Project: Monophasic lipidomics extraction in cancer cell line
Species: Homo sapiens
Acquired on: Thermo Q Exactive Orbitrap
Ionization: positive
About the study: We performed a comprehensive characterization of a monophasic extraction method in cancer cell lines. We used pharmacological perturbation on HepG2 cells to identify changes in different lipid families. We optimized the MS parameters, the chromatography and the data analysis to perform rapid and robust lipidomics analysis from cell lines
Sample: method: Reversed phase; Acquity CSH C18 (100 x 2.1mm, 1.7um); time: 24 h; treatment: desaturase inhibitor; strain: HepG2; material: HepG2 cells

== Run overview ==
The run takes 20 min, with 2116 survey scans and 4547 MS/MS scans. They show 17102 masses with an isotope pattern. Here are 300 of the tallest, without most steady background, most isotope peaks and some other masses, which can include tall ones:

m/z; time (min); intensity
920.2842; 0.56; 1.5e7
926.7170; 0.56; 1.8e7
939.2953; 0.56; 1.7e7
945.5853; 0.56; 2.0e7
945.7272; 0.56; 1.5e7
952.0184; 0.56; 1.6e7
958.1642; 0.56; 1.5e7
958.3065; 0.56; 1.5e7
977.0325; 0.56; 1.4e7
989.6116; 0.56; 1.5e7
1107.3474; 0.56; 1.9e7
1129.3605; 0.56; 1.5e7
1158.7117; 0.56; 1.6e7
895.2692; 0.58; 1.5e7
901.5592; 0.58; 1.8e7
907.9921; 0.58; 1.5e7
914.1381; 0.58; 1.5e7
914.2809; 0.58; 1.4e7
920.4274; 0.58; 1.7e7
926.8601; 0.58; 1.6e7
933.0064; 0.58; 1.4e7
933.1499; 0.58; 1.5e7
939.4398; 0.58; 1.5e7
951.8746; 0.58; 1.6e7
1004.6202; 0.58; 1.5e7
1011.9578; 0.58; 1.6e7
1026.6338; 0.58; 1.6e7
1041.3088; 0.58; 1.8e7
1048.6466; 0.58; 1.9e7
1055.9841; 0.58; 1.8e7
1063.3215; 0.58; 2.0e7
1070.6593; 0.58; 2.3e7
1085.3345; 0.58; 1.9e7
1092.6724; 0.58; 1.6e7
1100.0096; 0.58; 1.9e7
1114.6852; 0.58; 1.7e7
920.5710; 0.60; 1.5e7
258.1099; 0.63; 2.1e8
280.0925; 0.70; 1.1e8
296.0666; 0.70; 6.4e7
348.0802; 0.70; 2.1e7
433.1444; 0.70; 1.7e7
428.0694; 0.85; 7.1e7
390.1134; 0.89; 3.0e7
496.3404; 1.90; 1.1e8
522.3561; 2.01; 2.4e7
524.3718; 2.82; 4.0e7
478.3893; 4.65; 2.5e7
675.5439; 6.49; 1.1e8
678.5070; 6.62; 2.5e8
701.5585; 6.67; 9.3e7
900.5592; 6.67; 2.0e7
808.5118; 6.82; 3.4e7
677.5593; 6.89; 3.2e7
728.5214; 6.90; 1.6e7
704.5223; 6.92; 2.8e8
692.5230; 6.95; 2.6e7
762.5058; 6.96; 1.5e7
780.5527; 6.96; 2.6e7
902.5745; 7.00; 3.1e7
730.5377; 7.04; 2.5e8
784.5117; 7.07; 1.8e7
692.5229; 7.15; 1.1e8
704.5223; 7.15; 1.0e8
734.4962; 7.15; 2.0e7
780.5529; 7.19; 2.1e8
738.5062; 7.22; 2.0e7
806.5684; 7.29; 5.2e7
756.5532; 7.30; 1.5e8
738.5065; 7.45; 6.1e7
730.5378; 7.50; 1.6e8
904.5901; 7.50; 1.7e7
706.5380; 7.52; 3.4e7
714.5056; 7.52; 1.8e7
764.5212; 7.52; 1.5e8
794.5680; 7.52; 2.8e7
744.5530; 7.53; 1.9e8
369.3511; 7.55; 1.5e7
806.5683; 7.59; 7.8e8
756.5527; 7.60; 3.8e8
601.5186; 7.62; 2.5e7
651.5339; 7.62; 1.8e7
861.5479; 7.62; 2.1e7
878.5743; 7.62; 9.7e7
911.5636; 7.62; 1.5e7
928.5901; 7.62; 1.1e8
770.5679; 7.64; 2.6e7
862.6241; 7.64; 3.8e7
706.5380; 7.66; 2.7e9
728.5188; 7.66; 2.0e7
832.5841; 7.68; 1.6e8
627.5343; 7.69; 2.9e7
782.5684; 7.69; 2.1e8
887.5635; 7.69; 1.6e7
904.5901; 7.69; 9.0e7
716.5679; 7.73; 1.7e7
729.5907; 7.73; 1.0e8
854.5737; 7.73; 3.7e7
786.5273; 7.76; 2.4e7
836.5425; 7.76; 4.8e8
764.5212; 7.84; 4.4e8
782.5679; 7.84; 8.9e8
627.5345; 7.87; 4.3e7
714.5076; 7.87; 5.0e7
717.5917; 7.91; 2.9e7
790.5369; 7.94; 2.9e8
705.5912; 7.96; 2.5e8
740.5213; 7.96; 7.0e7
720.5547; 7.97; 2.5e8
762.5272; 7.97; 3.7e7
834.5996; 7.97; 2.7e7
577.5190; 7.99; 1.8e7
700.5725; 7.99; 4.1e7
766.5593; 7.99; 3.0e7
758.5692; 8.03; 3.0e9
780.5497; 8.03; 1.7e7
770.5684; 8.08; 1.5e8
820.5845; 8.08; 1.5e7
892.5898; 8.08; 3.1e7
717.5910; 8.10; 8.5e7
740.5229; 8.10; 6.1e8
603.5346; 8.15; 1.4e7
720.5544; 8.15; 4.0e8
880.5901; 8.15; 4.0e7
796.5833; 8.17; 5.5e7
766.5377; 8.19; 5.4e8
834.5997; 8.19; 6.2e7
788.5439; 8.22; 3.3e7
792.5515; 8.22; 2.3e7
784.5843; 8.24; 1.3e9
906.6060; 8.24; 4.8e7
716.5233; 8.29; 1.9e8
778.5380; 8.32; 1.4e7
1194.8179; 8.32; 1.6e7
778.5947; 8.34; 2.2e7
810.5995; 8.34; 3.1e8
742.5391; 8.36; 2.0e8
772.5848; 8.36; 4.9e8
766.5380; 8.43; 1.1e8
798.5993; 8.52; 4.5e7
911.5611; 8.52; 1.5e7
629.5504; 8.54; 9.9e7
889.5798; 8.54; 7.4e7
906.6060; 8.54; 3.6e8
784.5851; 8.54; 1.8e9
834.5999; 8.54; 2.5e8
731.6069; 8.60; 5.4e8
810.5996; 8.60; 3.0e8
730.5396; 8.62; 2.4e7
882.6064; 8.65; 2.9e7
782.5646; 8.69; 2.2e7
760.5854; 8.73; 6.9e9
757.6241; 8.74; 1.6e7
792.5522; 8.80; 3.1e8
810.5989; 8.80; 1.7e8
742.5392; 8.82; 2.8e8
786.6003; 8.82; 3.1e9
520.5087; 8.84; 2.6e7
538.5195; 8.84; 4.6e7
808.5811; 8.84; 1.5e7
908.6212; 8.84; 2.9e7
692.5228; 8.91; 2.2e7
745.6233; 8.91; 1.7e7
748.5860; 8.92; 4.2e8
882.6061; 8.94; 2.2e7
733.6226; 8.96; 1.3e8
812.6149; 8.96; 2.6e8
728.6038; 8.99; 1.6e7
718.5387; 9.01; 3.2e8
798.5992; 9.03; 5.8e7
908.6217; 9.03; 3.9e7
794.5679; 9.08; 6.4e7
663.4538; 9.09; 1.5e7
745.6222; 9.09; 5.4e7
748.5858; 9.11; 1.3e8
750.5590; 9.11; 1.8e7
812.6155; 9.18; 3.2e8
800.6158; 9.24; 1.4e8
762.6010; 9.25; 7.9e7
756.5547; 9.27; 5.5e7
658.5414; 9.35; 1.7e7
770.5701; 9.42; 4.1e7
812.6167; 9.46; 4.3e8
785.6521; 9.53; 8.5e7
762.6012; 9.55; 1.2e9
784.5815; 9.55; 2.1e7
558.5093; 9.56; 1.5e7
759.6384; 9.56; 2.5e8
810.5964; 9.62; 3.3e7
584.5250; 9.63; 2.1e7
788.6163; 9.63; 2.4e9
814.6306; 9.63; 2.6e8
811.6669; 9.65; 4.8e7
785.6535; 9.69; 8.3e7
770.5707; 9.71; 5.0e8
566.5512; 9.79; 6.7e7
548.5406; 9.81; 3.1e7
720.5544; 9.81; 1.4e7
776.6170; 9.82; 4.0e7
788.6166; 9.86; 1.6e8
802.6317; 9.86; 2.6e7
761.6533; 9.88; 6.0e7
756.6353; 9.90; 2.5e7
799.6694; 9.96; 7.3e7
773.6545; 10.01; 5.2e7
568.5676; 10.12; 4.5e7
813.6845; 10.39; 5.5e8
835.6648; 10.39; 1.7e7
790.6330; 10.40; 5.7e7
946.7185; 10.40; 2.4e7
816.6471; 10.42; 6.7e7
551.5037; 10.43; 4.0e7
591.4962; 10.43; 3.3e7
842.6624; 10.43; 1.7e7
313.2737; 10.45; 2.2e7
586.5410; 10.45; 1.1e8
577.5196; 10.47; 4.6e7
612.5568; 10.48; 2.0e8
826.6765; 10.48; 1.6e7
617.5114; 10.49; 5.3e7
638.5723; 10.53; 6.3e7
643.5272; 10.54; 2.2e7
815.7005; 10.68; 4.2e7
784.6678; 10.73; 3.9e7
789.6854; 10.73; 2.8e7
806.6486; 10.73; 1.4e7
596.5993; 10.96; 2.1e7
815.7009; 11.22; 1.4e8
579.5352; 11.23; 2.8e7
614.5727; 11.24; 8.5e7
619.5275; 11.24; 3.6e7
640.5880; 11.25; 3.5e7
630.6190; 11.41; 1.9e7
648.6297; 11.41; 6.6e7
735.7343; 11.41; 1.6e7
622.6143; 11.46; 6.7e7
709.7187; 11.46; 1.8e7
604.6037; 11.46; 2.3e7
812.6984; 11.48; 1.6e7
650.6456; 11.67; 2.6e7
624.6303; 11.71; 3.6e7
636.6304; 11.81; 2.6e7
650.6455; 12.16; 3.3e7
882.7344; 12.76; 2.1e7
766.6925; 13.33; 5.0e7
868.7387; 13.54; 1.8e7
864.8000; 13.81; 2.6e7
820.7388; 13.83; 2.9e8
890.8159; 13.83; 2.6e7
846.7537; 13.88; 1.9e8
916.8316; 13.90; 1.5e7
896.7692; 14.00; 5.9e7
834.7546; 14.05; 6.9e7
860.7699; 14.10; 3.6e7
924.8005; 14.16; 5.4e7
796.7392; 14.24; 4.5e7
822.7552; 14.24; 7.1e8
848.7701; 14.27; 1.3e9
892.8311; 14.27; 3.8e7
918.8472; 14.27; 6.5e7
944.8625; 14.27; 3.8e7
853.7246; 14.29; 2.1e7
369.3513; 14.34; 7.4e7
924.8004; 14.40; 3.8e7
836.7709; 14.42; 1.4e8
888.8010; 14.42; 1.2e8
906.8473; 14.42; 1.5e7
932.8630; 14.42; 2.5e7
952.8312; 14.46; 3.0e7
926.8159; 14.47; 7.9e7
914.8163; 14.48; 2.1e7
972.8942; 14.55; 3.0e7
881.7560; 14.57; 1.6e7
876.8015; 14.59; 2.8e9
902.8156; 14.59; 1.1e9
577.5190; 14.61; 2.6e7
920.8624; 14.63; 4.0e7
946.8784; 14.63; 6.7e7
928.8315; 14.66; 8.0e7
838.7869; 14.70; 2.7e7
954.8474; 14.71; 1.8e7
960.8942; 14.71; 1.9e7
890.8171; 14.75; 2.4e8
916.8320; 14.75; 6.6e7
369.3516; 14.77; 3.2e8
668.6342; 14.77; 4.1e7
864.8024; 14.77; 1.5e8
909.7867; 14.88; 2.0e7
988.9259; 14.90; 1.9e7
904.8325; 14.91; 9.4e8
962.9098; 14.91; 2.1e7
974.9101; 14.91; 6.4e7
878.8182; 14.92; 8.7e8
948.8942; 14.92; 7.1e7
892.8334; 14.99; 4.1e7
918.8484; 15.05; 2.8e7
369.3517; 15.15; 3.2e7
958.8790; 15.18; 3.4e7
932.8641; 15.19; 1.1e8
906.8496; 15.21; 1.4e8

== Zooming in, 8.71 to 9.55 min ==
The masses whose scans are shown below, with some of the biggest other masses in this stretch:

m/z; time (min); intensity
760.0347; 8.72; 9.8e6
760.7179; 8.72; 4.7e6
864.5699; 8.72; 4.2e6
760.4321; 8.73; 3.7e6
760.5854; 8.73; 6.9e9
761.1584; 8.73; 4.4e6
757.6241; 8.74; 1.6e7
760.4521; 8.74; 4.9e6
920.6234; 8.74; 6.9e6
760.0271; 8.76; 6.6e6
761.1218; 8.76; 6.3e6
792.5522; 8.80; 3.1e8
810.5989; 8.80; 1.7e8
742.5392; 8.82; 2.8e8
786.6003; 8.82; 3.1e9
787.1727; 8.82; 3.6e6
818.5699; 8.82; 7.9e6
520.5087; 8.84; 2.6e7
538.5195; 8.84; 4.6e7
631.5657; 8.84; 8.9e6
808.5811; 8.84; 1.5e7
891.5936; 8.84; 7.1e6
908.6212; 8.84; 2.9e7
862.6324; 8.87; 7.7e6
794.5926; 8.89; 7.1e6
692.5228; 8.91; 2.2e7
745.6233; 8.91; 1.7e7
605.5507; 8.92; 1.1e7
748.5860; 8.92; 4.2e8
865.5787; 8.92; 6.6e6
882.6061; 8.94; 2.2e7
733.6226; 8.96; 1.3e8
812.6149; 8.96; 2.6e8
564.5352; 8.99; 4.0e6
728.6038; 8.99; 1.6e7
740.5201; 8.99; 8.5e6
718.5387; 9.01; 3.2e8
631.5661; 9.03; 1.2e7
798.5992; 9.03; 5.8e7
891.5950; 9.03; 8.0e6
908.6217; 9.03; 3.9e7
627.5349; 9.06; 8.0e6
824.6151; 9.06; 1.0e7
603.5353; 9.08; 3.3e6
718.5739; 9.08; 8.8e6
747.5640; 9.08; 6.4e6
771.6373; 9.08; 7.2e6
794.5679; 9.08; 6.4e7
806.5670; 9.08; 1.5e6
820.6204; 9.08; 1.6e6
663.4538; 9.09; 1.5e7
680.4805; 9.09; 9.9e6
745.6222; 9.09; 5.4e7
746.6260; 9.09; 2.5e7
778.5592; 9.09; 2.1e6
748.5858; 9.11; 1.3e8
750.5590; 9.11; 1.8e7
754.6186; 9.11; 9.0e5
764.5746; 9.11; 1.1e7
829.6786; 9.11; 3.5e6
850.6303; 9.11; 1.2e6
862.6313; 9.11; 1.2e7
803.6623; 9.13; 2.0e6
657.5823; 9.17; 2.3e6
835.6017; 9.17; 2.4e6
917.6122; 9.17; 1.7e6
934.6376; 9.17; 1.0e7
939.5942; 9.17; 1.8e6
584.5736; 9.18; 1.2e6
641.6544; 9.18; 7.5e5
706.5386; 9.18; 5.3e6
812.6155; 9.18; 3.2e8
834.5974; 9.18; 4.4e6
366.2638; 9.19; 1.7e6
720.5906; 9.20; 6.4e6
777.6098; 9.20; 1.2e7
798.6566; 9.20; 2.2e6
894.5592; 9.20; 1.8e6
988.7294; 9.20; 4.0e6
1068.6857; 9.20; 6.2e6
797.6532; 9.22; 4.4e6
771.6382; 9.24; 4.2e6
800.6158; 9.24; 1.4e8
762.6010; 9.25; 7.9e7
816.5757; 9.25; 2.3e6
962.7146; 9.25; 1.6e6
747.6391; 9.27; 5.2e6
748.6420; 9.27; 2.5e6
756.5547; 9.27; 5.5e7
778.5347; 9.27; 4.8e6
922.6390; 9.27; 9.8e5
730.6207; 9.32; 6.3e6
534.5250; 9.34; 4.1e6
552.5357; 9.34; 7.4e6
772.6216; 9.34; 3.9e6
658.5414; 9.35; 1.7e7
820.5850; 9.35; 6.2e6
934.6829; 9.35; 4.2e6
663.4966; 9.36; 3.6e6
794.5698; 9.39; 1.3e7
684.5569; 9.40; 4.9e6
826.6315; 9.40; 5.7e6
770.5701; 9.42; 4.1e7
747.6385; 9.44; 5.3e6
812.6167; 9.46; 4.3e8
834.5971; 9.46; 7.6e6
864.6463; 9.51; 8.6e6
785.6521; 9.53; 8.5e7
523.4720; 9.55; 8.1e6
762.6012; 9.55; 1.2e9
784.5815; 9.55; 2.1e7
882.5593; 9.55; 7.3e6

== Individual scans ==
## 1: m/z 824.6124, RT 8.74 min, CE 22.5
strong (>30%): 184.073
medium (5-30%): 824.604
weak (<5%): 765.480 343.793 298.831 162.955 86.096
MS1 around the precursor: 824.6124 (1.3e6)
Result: Ion formula probably C47H87NO8P+. (p = 0.85). Class: Glycerophospholipids.
Assigned peaks: 184.073 = C5H15NO4P+

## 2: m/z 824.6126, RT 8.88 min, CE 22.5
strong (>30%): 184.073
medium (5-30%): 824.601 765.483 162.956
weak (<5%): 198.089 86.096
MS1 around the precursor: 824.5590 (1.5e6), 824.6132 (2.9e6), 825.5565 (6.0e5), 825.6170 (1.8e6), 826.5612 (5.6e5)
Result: The ion is C47H87NO8P+. (p = 0.99). Class: Glycerophospholipids.
Assigned peaks: 184.073 = C5H15NO4P+

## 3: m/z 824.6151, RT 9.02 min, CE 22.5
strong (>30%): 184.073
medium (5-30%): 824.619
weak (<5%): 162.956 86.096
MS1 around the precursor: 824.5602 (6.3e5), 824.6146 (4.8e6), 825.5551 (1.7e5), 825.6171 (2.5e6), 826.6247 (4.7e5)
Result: Likely formula C47H86NO8P ([M+H]+, ion C47H87NO8P+). (p = 0.99). Class: Glycerophospholipids.
Assigned peaks: 824.619 = precursor; 184.073 = C5H15NO4P+

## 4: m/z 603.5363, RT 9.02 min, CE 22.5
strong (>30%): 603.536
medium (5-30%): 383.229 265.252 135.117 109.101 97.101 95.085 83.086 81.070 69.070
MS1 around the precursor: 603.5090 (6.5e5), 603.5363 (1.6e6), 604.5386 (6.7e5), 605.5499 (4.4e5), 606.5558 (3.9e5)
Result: Likely formula C39H72O5 ([M+H-H2O]+, ion C39H71O4+). (p = 0.96). Class: Glycerolipids.
Assigned peaks: 603.536 = precursor; 265.252 = C18H33O+; 135.117 = C10H15+; 109.101 = C8H13+; 97.101 = C7H13+; 95.085 = C7H11+; 83.086 = C6H11+; 81.070 = C6H9+; 69.070 = C5H9+

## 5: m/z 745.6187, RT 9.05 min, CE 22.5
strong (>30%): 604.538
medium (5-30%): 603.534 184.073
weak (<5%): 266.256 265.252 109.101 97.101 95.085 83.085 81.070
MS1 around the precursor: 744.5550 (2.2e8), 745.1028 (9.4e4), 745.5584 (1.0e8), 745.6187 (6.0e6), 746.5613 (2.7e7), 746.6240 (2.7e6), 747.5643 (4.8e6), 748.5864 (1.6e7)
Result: Ion formula probably C42H86N2O6P+. The spectrum may be mixed.

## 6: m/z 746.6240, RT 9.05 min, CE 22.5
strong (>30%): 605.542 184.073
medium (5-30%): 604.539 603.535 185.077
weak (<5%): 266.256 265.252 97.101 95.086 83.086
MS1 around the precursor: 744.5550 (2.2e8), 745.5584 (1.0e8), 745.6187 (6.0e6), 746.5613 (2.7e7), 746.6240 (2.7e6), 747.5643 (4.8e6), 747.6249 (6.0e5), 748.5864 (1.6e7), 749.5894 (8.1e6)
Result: Probably SM 37:1;O2, C42H85N2O6P, as [M+H]+. The selected precursor is its M+1 isotope peak. (p = 0.86) The spectrum may be mixed.

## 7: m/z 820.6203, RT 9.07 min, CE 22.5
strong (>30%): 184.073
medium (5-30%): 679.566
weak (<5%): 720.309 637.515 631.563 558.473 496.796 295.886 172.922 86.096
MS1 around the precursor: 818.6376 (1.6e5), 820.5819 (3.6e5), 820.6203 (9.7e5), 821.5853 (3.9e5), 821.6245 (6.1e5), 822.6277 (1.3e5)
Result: ether phosphatidylcholine; PC O-40:6; C48H86NO7P; [M+H]+.
Assigned peaks: 184.073 = C5H15NO4P+

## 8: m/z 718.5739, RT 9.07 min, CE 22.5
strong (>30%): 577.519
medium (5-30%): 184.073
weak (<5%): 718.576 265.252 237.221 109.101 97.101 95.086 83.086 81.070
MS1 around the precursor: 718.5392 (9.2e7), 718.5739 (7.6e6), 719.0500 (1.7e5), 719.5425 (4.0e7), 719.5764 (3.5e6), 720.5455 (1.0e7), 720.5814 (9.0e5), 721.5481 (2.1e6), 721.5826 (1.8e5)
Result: Candidate ion formulas, none certain: C40H81NO7P+, score 0.86; C42H76N3O6+, score 0.08. If right, neutral C40H80NO7P, [M+H]+. Assuming C40H81NO7P+: assigned ions: 577.519 C37H69O4+, 184.073 C5H15NO4P+. The spectrum may be mixed.

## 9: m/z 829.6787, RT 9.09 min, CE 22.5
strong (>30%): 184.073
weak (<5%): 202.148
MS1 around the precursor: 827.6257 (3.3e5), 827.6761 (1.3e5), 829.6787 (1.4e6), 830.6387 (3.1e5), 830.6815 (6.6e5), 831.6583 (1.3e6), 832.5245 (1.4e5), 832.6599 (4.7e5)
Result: Probably SM 42:2;O3, C47H93N2O7P, as [M+H]+. (p = 0.78).
Assigned peaks: 184.073 = C5H15NO4P+

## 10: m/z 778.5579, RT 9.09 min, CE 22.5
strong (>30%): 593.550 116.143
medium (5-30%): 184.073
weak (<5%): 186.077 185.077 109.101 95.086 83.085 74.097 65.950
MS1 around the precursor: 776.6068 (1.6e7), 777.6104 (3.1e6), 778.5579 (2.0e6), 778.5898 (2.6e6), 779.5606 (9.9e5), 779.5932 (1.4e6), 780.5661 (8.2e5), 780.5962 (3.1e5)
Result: Lipid PS 35:0 (C41H80NO10P, [M+H]+); chains and positions are not fixed. (p = 0.92).
Assigned peaks: 593.550 = C38H73O4+; 184.073 = C5H15NO4P+; 116.143 = C7H18N+

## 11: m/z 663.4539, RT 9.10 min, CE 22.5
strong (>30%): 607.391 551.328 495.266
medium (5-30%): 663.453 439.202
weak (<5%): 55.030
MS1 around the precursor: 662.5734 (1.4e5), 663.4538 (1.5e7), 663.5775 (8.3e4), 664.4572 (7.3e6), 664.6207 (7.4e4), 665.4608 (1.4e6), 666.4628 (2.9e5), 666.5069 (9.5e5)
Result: [M+H]+ of C42H63O4P, probably Tris(2,4-di-tert-butylphenyl)phosphate, CC(C)(C)c1ccc(OP(=O)(Oc2ccc(C(C)(C)C)cc2C(C)(C)C)Oc2ccc(C(C)(C)C)cc2C(C)(C)C)c(C(C)(C)C)c1. (p = 0.80). Class: Organic phosphoric acids and derivatives.
Assigned peaks: 663.453 = precursor; 607.391 = C38H56O4P+ loss of C4H8; 551.328 = C34H48O4P+; 495.266 = C30H40O4P+; 439.202 = C26H32O4P+
Ranked candidates for C42H63O4P [M+H]+: 80% Tris(2,4-di-tert-butylphenyl)phosphate, CC(C)(C)c1ccc(OP(=O)(Oc2ccc(C(C)(C)C)cc2C(C)(C)C)Oc2ccc(C(C)(C)C)cc2C(C)(C)C)c(C(C)(C)C)c1; 4% tris(3,5-ditert-butylphenyl) phosphate, CC(C)(C)c1cc(OP(=O)(Oc2cc(C(C)(C)C)cc(C(C)(C)C)c2)Oc2cc(C(C)(C)C)cc(C(C)(C)C)c2)cc(C(C)(C)C)c1; 16% something else

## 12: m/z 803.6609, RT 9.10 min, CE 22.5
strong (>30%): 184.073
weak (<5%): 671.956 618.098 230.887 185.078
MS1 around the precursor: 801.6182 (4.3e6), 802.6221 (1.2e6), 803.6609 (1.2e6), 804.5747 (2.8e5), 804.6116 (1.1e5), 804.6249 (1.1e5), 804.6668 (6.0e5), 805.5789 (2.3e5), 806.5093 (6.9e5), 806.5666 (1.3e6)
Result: Likely formula C45H91N2O7P ([M+H]+, ion C45H92N2O7P+). (p = 0.78).
Assigned peaks: 184.073 = C5H15NO4P+

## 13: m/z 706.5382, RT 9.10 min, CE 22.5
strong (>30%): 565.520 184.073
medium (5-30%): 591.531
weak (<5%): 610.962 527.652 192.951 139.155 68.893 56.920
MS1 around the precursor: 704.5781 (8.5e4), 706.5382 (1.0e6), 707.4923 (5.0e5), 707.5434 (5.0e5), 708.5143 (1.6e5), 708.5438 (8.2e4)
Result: The ion is best explained as C38H77NO8P+.
Assigned peaks: 565.520 = C36H69O4+; 184.073 = C5H15NO4P+

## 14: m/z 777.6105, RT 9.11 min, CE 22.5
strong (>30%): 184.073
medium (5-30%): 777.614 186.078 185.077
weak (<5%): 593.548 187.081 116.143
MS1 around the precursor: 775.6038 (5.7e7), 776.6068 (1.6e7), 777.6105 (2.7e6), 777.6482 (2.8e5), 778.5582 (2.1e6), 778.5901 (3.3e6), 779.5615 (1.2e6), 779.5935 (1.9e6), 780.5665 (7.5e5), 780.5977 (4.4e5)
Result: Tentatively the lipid PC 34:1 (C42H82NO8P, [M+NH4]+). Another ion of the same compound would help confirm this. (p = 0.51).
Assigned peaks: 777.614 = precursor; 184.073 = C5H15NO4P+; 116.143 = C7H18N+

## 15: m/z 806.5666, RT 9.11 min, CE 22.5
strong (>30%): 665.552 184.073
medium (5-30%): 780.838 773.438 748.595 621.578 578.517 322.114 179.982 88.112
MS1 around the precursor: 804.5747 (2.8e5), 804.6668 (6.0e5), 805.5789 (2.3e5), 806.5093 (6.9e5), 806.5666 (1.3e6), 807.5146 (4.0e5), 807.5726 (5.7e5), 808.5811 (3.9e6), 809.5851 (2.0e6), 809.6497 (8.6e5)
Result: Ion formula probably C46H81NO8P+. (p = 0.61).
Assigned peaks: 665.552 = C44H73O4+; 621.578 = C40H77O4+; 578.517 = C36H68NO4+; 184.073 = C5H15NO4P+; 88.112 = C5H14N+

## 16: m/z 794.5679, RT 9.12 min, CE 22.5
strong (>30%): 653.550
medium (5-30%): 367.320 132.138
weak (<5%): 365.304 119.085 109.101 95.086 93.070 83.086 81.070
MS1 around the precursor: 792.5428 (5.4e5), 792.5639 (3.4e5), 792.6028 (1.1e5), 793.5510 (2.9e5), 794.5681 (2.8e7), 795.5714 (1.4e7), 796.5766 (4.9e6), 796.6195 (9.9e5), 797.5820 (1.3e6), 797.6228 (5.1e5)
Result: PE 40:5, C45H80NO8P, [M+H]+; phosphatidylethanolamine by its class-specific fragments.
Assigned peaks: 653.550 = C43H73O4+; 367.320 = C23H43O3+; 132.138 = C7H18NO+

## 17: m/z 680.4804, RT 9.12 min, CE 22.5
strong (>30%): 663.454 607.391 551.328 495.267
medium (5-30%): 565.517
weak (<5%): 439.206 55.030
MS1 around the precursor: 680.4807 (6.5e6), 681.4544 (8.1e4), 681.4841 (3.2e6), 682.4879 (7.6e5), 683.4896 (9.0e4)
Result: Elutes with scan 11, and the two masses fit one molecule, C42H63O4P, as [M+H]+ there and [M+NH4]+ here. [M+NH4]+ of C42H63O4P, probably Tris(2,4-di-tert-butylphenyl)phosphate, CC(C)(C)c1ccc(OP(=O)(Oc2ccc(C(C)(C)C)cc2C(C)(C)C)Oc2ccc(C(C)(C)C)cc2C(C)(C)C)c(C(C)(C)C)c1. (p = 0.72). Class: Organic phosphoric acids and derivatives.
Assigned peaks: 663.454 = C42H64O4P+ loss of NH3; 607.391 = C38H56O4P+ loss of C4H11N; 551.328 = C34H48O4P+; 495.267 = C30H40O4P+
Ranked candidates for C42H63O4P [M+NH4]+: 72% Tris(2,4-di-tert-butylphenyl)phosphate, CC(C)(C)c1ccc(OP(=O)(Oc2ccc(C(C)(C)C)cc2C(C)(C)C)Oc2ccc(C(C)(C)C)cc2C(C)(C)C)c(C(C)(C)C)c1; 4% tris(3,5-ditert-butylphenyl) phosphate, CC(C)(C)c1cc(OP(=O)(Oc2cc(C(C)(C)C)cc(C(C)(C)C)c2)Oc2cc(C(C)(C)C)cc(C(C)(C)C)c2)cc(C(C)(C)C)c1; 24% something else

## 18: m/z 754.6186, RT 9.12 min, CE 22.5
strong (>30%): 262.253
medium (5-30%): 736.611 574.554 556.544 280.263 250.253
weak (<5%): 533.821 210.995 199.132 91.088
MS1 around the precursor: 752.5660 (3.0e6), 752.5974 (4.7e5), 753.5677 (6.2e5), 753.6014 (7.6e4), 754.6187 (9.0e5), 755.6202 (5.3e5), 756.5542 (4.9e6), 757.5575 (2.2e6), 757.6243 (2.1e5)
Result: C44H84NO8+ fits the precursor's mass; [M+H]+ of C44H83NO8. Structure not assigned.
Assigned peaks: 736.611 = C44H82NO7+ loss of H2O; 574.554 = C38H72NO2+; 556.544 = C38H70NO+; 280.263 = C18H34NO+; 262.253 = C18H32N+; 250.253 = C17H32N+

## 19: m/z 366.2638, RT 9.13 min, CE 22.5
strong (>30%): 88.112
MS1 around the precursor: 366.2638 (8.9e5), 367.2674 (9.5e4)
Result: Ion formula probably C21H36NO4+. A better scan would help confirm this. (p = 0.84).
Assigned peaks: 88.112 = C5H14N+

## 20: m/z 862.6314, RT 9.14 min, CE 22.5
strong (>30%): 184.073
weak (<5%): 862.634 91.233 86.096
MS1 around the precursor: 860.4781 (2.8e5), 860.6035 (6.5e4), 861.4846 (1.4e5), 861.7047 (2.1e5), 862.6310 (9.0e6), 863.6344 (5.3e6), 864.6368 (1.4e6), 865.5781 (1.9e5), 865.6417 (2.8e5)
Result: Likely formula C50H88NO8P ([M+H]+, ion C50H89NO8P+). (p = 0.91).
Assigned peaks: 862.634 = precursor; 184.073 = C5H15NO4P+

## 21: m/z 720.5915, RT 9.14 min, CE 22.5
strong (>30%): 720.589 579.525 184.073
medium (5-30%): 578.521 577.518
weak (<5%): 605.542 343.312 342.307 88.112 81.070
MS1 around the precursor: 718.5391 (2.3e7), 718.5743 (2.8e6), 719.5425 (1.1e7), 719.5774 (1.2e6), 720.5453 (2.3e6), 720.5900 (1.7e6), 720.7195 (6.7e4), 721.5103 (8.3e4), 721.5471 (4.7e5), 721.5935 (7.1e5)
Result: Likely formula C40H82NO7P ([M+H]+, ion C40H83NO7P+). (p = 0.82) Class: Glycerophospholipids. The spectrum may be mixed.
Assigned peaks: 720.589 = precursor; 577.518 = C37H69O4+; 184.073 = C5H15NO4P+

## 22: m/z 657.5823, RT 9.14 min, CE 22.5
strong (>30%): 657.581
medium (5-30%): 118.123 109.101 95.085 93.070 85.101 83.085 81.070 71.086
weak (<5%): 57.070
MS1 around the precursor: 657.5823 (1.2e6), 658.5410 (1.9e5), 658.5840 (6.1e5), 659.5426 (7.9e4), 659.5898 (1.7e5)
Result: Ion formula probably C43H77O4+.
Assigned peaks: 657.581 = precursor; 109.101 = C8H13+; 95.085 = C7H11+; 93.070 = C7H9+; 85.101 = C6H13+; 83.085 = C6H11+; 81.070 = C6H9+; 71.086 = C5H11+; 57.070 = C4H9+

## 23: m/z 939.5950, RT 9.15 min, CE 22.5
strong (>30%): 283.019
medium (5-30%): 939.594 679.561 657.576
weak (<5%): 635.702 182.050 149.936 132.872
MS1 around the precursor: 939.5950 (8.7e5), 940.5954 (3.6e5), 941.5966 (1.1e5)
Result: Tentatively the lipid PI 40:3 (C49H89O13P, [M+Na]+). (p = 0.53).
Assigned peaks: 939.594 = precursor; 283.019 = C6H13NaO9P+

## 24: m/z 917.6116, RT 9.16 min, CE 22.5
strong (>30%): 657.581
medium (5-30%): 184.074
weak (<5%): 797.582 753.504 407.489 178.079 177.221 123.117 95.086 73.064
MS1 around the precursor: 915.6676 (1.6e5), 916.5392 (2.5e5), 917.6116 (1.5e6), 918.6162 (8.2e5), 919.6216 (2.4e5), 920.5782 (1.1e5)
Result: Comes out with scan 23, and together they fit one molecule, C49H89O13P, as [M+Na]+ there and [M+H]+ here. The ion is then C49H90O13P+.
Assigned peaks: 657.581 = C43H77O4+

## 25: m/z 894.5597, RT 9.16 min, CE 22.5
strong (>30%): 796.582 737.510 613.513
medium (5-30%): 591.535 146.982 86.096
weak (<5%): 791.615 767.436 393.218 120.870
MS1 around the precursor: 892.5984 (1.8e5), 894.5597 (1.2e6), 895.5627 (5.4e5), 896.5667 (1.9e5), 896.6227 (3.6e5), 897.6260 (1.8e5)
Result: Mass differences fit H3PO4 to 796.582. By mass alone: 86.096 C5H12N+.

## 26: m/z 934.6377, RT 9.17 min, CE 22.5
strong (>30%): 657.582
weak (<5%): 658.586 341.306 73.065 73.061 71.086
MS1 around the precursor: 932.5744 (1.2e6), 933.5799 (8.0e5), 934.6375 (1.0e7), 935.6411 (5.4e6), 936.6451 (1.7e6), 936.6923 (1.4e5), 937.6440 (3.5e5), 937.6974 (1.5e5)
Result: Elutes with scan 23, and together they fit one molecule, C49H89O13P, as [M+Na]+ there and [M+NH4]+ here. Lipid: PI 40:3 (C49H89O13P, [M+NH4]+).
Assigned peaks: 657.582 = C43H77O4+; 73.065 = C4H9O+

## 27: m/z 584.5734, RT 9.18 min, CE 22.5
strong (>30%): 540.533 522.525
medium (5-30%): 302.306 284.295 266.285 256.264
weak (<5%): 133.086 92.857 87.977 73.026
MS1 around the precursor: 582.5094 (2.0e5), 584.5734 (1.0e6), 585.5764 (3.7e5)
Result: Reads as inorganic or metal-containing ion. (p = 0.80)

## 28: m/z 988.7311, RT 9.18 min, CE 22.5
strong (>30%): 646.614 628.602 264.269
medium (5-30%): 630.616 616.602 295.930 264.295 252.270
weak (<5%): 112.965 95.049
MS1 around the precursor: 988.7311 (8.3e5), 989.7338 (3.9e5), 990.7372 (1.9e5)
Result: Tentatively the lipid Hex2Cer 42:2;O3 (C54H101NO14, [M+H]+). (p = 0.95).
Assigned peaks: 646.614 = C42H80NO3+; 630.616 = C42H80NO2+; 628.602 = C42H78NO2+; 616.602 = C41H78NO2+; 264.269 = C18H34N+; 252.270 = C17H34N+; 95.049 = C6H7O+

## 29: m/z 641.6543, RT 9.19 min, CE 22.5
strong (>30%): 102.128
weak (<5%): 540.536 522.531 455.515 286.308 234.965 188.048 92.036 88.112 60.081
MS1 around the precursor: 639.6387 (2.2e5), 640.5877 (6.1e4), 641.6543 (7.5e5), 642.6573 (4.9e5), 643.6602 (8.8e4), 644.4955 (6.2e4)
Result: By mass alone: 102.128 C6H16N+. Candidate ion formulas, none certain: C40H85N2O3+, score 0.32.

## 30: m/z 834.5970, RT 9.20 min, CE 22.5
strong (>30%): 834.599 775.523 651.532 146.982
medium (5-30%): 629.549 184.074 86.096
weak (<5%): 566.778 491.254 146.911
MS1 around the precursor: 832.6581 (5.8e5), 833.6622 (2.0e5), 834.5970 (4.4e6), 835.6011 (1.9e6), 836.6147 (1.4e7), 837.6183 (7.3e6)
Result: Ion formula probably C46H86NNaO8P+. (p = 0.59). Class: Glycerophospholipids.
Assigned peaks: 834.599 = precursor; 775.523 = C43H77NaO8P+ loss of C3H9N; 146.982 = C2H5NaO4P+; 86.096 = C5H12N+

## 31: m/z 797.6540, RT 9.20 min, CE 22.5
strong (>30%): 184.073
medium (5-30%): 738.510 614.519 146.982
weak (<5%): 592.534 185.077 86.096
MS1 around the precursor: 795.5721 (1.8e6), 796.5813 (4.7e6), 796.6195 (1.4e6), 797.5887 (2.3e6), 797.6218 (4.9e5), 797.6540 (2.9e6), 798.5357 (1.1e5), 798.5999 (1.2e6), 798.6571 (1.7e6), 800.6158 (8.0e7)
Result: Lipid SM 41:3;O2 (C46H89N2O6P, [M+H]+); chains and positions are not fixed. (p = 0.95).
Assigned peaks: 184.073 = C5H15NO4P+; 86.096 = C5H12N+

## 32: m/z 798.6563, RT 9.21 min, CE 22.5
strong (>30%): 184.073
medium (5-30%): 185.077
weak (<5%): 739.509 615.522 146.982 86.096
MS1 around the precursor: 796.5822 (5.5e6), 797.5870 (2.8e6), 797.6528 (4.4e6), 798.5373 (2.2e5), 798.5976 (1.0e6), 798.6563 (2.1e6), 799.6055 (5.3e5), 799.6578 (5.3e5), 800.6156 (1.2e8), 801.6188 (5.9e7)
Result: Lipid SM 41:3;O2 (C46H89N2O6P, [M+H]+); chains and positions are not fixed. The selected precursor is its M+1 isotope peak. (p = 0.91)

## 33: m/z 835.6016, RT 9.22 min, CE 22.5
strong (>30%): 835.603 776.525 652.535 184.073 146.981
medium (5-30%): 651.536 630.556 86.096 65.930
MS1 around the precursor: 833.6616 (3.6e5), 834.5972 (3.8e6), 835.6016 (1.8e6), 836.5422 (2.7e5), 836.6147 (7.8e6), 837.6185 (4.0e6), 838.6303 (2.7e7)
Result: Mass differences fit C3H9N to 776.525. By mass alone: 86.096 C5H12N+.

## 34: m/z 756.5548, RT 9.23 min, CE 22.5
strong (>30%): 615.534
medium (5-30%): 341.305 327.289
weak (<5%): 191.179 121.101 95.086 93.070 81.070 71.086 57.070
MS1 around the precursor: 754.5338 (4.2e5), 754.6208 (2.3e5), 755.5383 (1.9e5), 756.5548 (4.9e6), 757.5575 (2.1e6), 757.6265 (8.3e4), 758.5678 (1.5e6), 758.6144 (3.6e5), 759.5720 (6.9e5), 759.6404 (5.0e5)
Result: [M+H]+ of PE 37:3, C42H78NO8P (rule-based lipid annotation).
Assigned peaks: 615.534 = C40H71O4+; 341.305 = C21H41O3+; 327.289 = C20H39O3+

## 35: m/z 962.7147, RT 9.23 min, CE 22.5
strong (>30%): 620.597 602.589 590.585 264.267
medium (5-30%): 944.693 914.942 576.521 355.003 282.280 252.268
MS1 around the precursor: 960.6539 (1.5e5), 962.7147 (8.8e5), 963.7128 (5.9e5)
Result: Probably Hex2Cer 40:1;O3, C52H99NO14, as [M+H]+. (p = 0.75).
Assigned peaks: 620.597 = C40H78NO3+; 602.589 = C40H76NO2+; 590.585 = C39H76NO2+; 576.521 = C33H70NO6+; 282.280 = C18H36NO+; 264.267 = C18H34N+; 252.268 = C17H34N+

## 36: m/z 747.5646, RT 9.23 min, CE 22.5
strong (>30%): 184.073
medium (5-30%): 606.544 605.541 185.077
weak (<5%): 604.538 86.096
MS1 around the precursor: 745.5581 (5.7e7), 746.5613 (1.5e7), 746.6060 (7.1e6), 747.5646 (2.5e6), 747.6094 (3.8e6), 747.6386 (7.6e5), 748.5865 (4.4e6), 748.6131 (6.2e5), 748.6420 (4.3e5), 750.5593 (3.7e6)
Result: Candidate ion formulas, none certain: C40H80N2O8P+, score 0.45. The spectrum may be mixed.

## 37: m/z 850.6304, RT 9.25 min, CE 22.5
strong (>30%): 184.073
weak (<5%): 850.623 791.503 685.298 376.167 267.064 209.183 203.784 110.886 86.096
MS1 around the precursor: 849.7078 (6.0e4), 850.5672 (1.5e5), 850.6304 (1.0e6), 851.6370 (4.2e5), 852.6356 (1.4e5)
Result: Ion formula probably C49H89NO8P+. (p = 0.88). Class: Glycerophospholipids.
Assigned peaks: 850.623 = precursor; 184.073 = C5H15NO4P+

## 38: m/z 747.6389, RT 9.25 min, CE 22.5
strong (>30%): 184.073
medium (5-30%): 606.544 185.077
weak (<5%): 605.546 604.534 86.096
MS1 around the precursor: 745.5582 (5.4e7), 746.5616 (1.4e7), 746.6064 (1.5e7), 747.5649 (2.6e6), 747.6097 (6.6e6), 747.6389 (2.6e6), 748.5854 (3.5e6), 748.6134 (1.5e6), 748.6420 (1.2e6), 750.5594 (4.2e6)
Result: Likely formula C42H87N2O6P ([M+H]+, ion C42H88N2O6P+). (p = 1.00).
Assigned peaks: 184.073 = C5H15NO4P+

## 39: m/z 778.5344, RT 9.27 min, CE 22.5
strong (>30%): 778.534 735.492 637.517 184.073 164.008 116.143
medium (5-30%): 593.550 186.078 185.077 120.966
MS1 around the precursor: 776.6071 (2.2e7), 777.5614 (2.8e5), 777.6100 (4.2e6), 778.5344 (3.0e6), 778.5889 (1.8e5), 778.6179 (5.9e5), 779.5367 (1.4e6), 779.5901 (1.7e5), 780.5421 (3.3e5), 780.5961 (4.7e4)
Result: The ion is C42H78NNaO8P+. (p = 0.94). Class: Glycerophospholipids.
Assigned peaks: 778.534 = precursor; 735.492 = C40H73NaO8P+ loss of C2H5N; 164.008 = C2H8NNaO4P+; 116.143 = C7H18N+

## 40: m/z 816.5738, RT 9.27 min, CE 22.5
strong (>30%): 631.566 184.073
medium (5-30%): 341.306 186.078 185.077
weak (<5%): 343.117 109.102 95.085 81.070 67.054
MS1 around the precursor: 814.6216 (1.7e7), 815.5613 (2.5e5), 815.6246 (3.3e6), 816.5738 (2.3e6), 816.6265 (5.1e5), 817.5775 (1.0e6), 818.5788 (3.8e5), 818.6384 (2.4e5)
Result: Fragments are those of a phosphatidylserine. Mass fits PS 38:2, C44H82NO10P, as [M+H]+.
Assigned peaks: 631.566 = C41H75O4+; 341.306 = C21H41O3+

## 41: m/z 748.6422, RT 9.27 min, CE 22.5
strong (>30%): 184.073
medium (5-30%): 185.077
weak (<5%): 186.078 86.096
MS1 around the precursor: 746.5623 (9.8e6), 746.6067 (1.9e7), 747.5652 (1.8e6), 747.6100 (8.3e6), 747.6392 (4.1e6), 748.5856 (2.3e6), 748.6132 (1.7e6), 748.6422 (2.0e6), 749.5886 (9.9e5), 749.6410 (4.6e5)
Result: Lipid SM 37:0;O2 (C42H87N2O6P, [M+H]+); chains and positions are not fixed. The selected precursor is its M+1 isotope peak. (p = 0.93) The spectrum may be mixed.

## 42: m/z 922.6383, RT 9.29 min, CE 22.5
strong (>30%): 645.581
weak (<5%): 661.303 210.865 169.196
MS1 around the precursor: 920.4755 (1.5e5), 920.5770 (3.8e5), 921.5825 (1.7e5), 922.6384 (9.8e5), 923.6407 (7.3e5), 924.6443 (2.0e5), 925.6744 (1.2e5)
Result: Likely formula C48H89O13P ([M+NH4]+, ion C48H93NO13P+). (p = 0.78).
Assigned peaks: 645.581 = C42H77O4+

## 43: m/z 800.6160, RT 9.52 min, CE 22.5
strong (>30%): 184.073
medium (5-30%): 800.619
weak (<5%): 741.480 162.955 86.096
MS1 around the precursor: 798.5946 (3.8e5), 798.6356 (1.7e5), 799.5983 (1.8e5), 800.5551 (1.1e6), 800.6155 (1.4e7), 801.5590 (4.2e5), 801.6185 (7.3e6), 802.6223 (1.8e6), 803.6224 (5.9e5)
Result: Likely formula C45H86NO8P ([M+H]+, ion C45H87NO8P+). (p = 1.00). Class: Glycerophospholipids.
Assigned peaks: 800.619 = precursor; 184.073 = C5H15NO4P+

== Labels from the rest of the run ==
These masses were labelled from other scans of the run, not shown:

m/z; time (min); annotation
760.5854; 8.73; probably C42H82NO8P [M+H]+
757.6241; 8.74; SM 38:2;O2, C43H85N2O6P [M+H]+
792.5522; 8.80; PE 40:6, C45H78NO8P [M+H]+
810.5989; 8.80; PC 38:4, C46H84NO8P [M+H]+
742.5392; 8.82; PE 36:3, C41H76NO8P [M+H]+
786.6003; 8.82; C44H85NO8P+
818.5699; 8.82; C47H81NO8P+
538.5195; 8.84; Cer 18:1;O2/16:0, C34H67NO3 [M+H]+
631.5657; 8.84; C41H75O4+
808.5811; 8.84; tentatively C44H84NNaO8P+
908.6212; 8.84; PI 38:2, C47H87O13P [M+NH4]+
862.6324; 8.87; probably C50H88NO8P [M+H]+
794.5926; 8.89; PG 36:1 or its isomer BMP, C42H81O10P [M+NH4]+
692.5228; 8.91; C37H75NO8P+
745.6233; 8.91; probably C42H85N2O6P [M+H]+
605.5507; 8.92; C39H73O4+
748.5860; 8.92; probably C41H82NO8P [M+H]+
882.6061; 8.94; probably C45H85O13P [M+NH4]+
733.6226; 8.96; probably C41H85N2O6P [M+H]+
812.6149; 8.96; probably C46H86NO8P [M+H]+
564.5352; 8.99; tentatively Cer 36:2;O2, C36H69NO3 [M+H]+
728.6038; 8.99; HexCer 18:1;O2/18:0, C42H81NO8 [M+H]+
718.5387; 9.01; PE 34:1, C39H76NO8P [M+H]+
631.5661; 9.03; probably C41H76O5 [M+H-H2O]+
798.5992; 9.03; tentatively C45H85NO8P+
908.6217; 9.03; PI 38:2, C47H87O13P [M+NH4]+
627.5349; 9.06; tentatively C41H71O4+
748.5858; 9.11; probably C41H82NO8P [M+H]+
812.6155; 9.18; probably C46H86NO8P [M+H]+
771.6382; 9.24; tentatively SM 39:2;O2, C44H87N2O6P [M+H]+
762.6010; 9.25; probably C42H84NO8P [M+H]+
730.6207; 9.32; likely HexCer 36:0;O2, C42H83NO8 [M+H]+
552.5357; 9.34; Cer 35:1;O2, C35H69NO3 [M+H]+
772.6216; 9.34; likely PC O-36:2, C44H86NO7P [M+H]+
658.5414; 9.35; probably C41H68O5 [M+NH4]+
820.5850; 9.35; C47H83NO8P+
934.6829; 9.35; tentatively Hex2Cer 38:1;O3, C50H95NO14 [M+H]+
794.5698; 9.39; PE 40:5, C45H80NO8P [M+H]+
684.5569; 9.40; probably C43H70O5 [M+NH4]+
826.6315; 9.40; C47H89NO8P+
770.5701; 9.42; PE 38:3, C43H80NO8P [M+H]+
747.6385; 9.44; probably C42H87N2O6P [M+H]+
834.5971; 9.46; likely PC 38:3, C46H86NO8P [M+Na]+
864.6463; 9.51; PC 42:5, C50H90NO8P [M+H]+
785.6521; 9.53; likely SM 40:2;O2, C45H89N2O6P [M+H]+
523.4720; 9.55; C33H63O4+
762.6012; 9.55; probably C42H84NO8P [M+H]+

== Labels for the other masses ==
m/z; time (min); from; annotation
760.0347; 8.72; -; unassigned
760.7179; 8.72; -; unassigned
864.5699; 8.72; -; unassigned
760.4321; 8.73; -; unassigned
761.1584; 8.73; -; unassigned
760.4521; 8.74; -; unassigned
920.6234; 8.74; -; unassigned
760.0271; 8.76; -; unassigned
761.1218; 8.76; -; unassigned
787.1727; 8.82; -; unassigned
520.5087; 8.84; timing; probably [M+H-H2O]+ of the molecule that gives 538.5195 (Cer 18:1;O2/16:0)
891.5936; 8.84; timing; probably [M+H]+ of the molecule that gives 908.6212 (PI 38:2)
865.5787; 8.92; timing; probably [M+H]+ of the molecule that gives 882.6061 (C45H85O13P)
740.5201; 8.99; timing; probably [M+Na]+ of the molecule that gives 718.5387 (PE 34:1)
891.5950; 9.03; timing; probably [M+H]+ of the molecule that gives 908.6217 (PI 38:2)
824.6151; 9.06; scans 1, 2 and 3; probably C47H86NO8P [M+H]+
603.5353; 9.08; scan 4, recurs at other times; probably C39H72O5 [M+H-H2O]+ (perhaps background, or a peak's tail)
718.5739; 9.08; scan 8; unassigned
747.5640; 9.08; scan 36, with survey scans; probably an isotope peak of 744.5551
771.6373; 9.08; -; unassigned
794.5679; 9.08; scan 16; PE 40:5, C45H80NO8P [M+H]+
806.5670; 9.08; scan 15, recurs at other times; tentatively C46H81NO8P+ (perhaps background, or a peak's tail)
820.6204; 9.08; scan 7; PC O-40:6, C48H86NO7P [M+H]+
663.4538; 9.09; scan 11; likely Tris(2,4-di-tert-butylphenyl)phosphate, C42H63O4P [M+H]+, usually a lab contaminant
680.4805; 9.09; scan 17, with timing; probably [M+NH4]+ of the molecule that gives 663.4538 (likely Tris(2,4-di-tert-butylphenyl)phosphate), usually a lab contaminant
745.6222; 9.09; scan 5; tentatively C42H86N2O6P+ (the spectrum may be mixed)
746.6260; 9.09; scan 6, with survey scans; probably an isotope peak of 745.6222
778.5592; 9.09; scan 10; PS 35:0, C41H80NO10P [M+H]+
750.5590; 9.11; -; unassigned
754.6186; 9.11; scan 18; probably C44H83NO8 [M+H]+
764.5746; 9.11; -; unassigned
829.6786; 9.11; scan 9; likely SM 42:2;O3, C47H93N2O7P [M+H]+
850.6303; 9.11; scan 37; tentatively C49H89NO8P+
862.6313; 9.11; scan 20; probably C50H88NO8P [M+H]+
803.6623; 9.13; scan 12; probably C45H91N2O7P [M+H]+
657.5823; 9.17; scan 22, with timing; C43H77O4+, probably an in-source fragment of the molecule that gives 934.6376 (PI 40:3)
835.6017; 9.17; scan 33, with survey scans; probably an isotope peak of 834.5974
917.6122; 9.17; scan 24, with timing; probably [M+H]+ of the molecule that gives 934.6376 (PI 40:3)
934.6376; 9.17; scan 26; PI 40:3, C49H89O13P [M+NH4]+
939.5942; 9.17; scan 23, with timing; probably [M+Na]+ of the molecule that gives 934.6376 (PI 40:3)
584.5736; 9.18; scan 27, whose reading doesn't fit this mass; unassigned
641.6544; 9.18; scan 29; unassigned
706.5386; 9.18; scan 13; C38H77NO8P+
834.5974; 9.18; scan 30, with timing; probably [M+Na]+ of the molecule that gives 812.6155 (C46H86NO8P)
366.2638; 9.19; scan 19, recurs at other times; tentatively C21H36NO4+ (perhaps background, or a peak's tail)
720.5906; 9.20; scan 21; probably C40H82NO7P [M+H]+ (the spectrum may be mixed)
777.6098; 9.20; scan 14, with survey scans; probably an isotope peak of 774.6009, and not the ion that its scan alone suggests
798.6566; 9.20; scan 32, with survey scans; probably an isotope peak of 797.6532
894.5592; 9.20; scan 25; unassigned
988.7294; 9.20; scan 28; tentatively Hex2Cer 42:2;O3, C54H101NO14 [M+H]+
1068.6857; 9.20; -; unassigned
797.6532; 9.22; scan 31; SM 41:3;O2, C46H89N2O6P [M+H]+
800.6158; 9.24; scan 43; probably C45H86NO8P [M+H]+
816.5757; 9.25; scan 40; PS 38:2, C44H82NO10P [M+H]+
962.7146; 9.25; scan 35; likely Hex2Cer 40:1;O3, C52H99NO14 [M+H]+
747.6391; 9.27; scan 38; probably C42H87N2O6P [M+H]+
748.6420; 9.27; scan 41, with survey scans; probably an isotope peak of 747.6391
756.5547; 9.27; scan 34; PE 37:3, C42H78NO8P [M+H]+
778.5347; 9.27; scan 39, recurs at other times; C42H78NNaO8P+ (perhaps background, or a peak's tail)
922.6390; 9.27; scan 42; probably C48H89O13P [M+NH4]+
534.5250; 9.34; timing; probably [M+H-H2O]+ of the molecule that gives 552.5357 (Cer 35:1;O2)
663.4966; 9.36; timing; probably [M+Na]+ of the molecule that gives 658.5414 (C41H68O5)
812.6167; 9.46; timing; probably [M+H]+ of the molecule that gives 834.5971 (likely PC 38:3)
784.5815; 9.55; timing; probably [M+Na]+ of the molecule that gives 762.6012 (C42H84NO8P)
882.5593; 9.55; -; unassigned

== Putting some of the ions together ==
- At 8.84 min, 2 masses probably come from one molecule, Cer 18:1;O2/16:0 (C34H67NO3): 538.5195 [M+H]+ and 520.5087 [M+H-H2O]+.
- At 8.84 min, 2 masses probably come from one molecule, PI 38:2 (C47H87O13P): 908.6212 [M+NH4]+ and 891.5936 [M+H]+.
- At 8.94 min, 2 masses probably come from one molecule, C45H85O13P: 882.6061 [M+NH4]+ and 865.5787 [M+H]+.
- At 9.01 min, 2 masses probably come from one molecule, PE 34:1 (C39H76NO8P): 718.5387 [M+H]+ and 740.5201 [M+Na]+.
- At 9.03 min, 2 masses probably come from one molecule, PI 38:2 (C47H87O13P): 908.6217 [M+NH4]+ and 891.5950 [M+H]+.
- At 9.09 min, 2 masses probably come from one molecule, likely Tris(2,4-di-tert-butylphenyl)phosphate (C42H63O4P), usually a lab contaminant: 663.4538 [M+H]+ and 680.4805 [M+NH4]+.
- At 9.17 min, 4 masses probably come from one molecule, PI 40:3 (C49H89O13P): 934.6376 [M+NH4]+, 917.6122 [M+H]+, 939.5942 [M+Na]+ and 657.5823 fragment.
- At 9.18 min, 2 masses probably come from one molecule, C46H86NO8P: 812.6155 [M+H]+ and 834.5974 [M+Na]+.
- At 9.34 min, 2 masses probably come from one molecule, Cer 35:1;O2 (C35H69NO3): 552.5357 [M+H]+ and 534.5250 [M+H-H2O]+.
- At 9.35 min, 2 masses probably come from one molecule, C41H68O5: 658.5414 [M+NH4]+ and 663.4966 [M+Na]+.
- At 9.46 min, 2 masses probably come from one molecule, likely PC 38:3 (C46H86NO8P): 834.5971 [M+Na]+ and 812.6167 [M+H]+.
- At 9.55 min, 2 masses probably come from one molecule, C42H84NO8P: 762.6012 [M+H]+ and 784.5815 [M+Na]+.